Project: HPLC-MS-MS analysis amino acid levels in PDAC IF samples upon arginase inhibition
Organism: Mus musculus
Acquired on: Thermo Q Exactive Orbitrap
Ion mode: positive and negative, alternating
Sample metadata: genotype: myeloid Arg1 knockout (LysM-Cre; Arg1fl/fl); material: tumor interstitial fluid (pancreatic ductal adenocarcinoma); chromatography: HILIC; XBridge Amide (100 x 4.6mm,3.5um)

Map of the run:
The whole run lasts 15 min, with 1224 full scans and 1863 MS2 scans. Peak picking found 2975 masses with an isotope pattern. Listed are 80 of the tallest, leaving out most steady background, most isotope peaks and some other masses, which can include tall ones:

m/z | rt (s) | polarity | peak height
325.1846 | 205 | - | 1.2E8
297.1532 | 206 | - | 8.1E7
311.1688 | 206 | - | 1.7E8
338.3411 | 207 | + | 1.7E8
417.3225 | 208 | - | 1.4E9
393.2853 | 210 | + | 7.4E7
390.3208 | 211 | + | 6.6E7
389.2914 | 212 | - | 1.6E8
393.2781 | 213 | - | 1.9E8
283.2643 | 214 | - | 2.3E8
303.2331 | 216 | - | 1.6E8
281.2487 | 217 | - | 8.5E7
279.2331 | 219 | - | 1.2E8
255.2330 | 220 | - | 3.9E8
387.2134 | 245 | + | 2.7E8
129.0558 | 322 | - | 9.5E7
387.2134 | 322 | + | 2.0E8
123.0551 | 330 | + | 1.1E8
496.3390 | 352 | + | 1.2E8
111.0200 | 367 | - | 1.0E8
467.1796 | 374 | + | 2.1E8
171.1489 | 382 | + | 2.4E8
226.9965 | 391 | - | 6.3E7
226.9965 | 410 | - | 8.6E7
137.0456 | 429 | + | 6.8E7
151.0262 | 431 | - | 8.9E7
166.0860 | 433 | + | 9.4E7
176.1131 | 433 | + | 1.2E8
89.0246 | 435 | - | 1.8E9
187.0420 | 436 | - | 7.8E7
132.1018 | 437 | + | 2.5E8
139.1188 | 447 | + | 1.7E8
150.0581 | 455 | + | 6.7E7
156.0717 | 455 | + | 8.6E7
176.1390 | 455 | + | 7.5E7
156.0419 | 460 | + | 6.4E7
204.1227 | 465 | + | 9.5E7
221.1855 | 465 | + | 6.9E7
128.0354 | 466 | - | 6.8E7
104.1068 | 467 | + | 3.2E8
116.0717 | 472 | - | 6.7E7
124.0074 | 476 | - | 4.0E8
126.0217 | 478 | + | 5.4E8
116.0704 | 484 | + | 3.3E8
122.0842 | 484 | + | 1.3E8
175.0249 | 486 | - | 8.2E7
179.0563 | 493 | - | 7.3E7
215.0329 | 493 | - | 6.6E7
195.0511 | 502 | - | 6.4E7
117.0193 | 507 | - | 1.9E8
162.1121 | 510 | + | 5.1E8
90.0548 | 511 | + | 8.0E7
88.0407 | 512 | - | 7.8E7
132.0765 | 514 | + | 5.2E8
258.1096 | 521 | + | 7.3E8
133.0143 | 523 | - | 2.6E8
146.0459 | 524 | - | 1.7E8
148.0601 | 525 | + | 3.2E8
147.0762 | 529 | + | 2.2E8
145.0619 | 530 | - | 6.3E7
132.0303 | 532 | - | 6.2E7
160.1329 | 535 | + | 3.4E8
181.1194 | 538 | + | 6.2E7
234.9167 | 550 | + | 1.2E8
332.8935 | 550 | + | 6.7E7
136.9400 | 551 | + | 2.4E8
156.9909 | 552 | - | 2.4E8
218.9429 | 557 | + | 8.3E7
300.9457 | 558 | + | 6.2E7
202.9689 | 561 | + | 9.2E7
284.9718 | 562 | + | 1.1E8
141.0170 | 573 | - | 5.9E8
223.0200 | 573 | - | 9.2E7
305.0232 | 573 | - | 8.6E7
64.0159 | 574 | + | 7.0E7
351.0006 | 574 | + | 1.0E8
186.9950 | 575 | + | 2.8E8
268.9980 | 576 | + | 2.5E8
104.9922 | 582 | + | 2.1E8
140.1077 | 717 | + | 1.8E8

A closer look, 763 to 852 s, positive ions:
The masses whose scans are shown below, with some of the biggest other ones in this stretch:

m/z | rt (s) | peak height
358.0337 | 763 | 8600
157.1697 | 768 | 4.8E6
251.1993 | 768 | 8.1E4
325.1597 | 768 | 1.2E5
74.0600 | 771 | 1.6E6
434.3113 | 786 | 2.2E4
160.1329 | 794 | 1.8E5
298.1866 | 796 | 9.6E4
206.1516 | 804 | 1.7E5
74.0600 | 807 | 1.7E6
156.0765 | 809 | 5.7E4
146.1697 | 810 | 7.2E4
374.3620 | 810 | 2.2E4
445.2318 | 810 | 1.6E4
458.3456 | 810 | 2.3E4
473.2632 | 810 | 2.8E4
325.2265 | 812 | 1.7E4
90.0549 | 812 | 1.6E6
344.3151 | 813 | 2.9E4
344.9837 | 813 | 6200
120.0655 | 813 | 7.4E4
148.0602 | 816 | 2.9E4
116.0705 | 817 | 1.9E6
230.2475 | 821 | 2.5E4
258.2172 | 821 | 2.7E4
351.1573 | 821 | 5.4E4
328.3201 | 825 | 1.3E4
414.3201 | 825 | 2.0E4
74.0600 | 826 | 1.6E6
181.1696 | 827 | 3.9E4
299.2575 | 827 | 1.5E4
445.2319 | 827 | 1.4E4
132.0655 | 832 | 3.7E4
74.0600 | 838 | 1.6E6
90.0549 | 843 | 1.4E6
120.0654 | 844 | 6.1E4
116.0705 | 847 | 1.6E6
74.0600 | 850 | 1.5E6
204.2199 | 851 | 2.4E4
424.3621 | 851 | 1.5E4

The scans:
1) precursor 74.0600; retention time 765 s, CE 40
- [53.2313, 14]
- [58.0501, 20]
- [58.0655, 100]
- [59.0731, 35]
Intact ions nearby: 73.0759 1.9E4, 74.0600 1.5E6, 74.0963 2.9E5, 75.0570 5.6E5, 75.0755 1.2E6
Ion formula C3H8NO+; adduct and structure open.

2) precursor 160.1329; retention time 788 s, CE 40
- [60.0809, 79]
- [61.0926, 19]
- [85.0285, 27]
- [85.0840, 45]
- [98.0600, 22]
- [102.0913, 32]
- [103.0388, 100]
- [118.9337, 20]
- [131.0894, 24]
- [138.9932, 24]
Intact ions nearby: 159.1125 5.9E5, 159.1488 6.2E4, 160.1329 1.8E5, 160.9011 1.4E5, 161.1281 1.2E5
Ion formula C8H18NO2+; adduct and structure open. Some main peaks are unassigned, so the spectrum may be mixed.

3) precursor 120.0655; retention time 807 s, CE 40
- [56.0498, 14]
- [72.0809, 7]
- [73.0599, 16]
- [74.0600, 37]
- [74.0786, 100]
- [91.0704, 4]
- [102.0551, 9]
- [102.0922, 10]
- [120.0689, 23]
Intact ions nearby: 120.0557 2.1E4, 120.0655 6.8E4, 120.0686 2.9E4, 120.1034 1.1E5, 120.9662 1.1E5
Ion formula C4H10NO3+; adduct and structure open. The spectrum may be mixed.

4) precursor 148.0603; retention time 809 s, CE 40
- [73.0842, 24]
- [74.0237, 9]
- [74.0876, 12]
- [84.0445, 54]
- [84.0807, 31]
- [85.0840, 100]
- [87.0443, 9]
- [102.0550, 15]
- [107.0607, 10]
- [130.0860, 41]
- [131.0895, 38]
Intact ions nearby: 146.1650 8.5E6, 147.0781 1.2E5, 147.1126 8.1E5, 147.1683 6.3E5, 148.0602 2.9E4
Ion formula C5H10NO4+; adduct and structure open. Some main peaks are unassigned, so the spectrum may be mixed. The spectrum may be mixed.

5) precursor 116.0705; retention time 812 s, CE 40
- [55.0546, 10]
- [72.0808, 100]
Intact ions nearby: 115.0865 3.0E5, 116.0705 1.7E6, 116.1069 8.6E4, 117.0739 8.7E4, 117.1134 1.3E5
Ion formula C5H10NO2+; adduct and structure open. (p = 1.00).
Fragment ions:
  72.0808 C4H10N+
  55.0546 C4H7+

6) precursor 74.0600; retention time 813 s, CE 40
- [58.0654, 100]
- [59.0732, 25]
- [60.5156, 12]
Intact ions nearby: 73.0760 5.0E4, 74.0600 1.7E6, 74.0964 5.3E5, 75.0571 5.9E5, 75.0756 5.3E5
Ion formula C3H8NO+; adduct and structure open.

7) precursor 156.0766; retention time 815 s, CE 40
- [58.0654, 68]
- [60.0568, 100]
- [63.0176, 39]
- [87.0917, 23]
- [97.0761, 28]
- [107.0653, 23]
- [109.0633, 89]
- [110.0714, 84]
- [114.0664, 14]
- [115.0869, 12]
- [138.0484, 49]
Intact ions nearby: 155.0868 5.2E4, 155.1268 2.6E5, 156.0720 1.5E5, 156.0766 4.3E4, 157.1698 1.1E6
[M+H]+ of C6H9N3O2, probably histidine, NC(Cc1c[nH]cn1)C(=O)O. (p = 0.82) The spectrum may be mixed.
Chance of each structure for C6H9N3O2 [M+H]+:
  histidine, NC(Cc1c[nH]cn1)C(=O)O (82%)
  something else (18%)
Fragment ions:
  114.0664 C4H8N3O+
  110.0714 C5H8N3+ histidine immonium
  109.0633 C5H7N3+•
  97.0761 C5H9N2+
  58.0654 C3H8N+

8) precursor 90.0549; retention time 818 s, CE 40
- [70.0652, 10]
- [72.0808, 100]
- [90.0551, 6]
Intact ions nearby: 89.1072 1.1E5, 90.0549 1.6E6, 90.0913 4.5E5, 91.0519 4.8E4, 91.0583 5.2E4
Ion formula C3H8NO2+; adduct and structure open. Some main peaks are unassigned, so the spectrum may be mixed.

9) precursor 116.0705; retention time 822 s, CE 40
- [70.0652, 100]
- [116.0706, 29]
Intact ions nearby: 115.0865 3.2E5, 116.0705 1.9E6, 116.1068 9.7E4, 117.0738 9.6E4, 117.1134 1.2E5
[M+H]+ of C5H9NO2; probably Proline, O=C(O)C1CCCN1 or a near isomer. (p = 0.84).
Chance of each structure for C5H9NO2 [M+H]+:
  Proline, O=C(O)C1CCCN1 (49%)
  something else (51%)
Fragment ions:
  116.0706 precursor
  70.0652 C4H8N+

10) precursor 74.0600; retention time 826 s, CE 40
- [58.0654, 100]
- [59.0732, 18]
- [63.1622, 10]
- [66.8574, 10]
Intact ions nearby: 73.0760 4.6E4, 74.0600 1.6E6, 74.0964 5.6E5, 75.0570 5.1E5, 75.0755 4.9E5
Ion formula C3H8NO+; adduct and structure open.

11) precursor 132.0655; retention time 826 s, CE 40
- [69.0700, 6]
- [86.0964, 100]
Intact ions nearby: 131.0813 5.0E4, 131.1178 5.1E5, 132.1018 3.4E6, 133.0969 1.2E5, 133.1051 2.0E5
Ion formula C5H10NO3+; adduct and structure open. A better scan would help confirm this. Some main peaks are unassigned, so the spectrum may be mixed. The spectrum may be mixed.

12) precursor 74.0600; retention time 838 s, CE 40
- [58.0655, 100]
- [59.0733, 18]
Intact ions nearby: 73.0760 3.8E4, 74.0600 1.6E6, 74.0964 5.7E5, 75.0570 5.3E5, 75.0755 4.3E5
Ion formula C3H8NO+; adduct and structure open.

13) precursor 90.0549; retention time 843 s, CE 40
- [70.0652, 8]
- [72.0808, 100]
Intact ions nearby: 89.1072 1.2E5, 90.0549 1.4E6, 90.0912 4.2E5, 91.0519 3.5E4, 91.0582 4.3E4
Ion formula C3H8NO2+; adduct and structure open. Some main peaks are unassigned, so the spectrum may be mixed.

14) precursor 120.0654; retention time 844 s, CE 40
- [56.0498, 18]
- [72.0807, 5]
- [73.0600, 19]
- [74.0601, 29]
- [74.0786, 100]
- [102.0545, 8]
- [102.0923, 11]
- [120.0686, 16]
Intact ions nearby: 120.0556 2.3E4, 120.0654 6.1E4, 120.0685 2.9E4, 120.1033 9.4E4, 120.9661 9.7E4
Ion formula C4H10NO3+; adduct and structure open. The spectrum may be mixed.

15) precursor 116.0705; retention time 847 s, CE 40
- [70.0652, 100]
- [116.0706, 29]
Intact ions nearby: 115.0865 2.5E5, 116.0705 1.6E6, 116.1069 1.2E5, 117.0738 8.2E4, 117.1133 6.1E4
[M+H]+ of C5H9NO2; probably Proline, O=C(O)C1CCCN1 or a near isomer. (p = 0.84).
Chance of each structure for C5H9NO2 [M+H]+:
  Proline, O=C(O)C1CCCN1 (49%)
  something else (51%)
Fragment ions:
  116.0706 precursor
  70.0652 C4H8N+

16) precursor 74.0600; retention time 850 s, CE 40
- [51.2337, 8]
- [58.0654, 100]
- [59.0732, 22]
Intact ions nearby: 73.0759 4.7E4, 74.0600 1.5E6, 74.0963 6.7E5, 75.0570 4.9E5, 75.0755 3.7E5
Ion formula C3H8NO+; adduct and structure open.

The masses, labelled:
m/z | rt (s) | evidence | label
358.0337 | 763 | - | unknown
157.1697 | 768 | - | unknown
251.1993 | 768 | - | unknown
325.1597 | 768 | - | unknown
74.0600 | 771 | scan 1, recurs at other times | probably C3H8NO+ (perhaps background, or a peak's tail)
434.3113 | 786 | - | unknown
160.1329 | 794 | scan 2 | probably C8H18NO2+ (the spectrum may be mixed)
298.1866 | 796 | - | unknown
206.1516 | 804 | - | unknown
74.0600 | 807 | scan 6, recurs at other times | probably C3H8NO+ (perhaps background, or a peak's tail)
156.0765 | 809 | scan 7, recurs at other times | likely histidine, C6H9N3O2 [M+H]+ (the spectrum may be mixed) (perhaps background, or a peak's tail)
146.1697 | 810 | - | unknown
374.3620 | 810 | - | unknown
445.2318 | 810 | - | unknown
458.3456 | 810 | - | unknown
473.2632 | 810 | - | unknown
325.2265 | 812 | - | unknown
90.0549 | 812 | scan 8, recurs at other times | probably C3H8NO2+ (the spectrum may be mixed) (perhaps background, or a peak's tail)
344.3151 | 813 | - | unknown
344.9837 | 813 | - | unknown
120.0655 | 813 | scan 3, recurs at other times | probably C4H10NO3+ (the spectrum may be mixed) (perhaps background, or a peak's tail)
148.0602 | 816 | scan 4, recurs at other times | probably C5H10NO4+ (the spectrum may be mixed) (perhaps background, or a peak's tail)
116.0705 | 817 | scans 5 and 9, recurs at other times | likely Proline or an isomer, C5H9NO2 [M+H]+ (perhaps background, or a peak's tail)
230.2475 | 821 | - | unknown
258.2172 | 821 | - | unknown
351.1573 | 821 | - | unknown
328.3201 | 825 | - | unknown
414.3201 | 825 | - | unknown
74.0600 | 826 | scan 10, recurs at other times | probably C3H8NO+ (perhaps background, or a peak's tail)
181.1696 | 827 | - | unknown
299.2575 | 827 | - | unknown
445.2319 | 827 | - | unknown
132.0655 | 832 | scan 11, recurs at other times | probably C5H10NO3+ (the spectrum may be mixed) (perhaps background, or a peak's tail)
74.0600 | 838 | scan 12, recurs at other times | probably C3H8NO+ (perhaps background, or a peak's tail)
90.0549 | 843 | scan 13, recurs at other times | probably C3H8NO2+ (the spectrum may be mixed) (perhaps background, or a peak's tail)
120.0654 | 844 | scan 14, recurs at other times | probably C4H10NO3+ (the spectrum may be mixed) (perhaps background, or a peak's tail)
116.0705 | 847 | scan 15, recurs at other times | likely Proline or an isomer, C5H9NO2 [M+H]+ (perhaps background, or a peak's tail)
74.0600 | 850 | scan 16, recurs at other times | probably C3H8NO+ (perhaps background, or a peak's tail)
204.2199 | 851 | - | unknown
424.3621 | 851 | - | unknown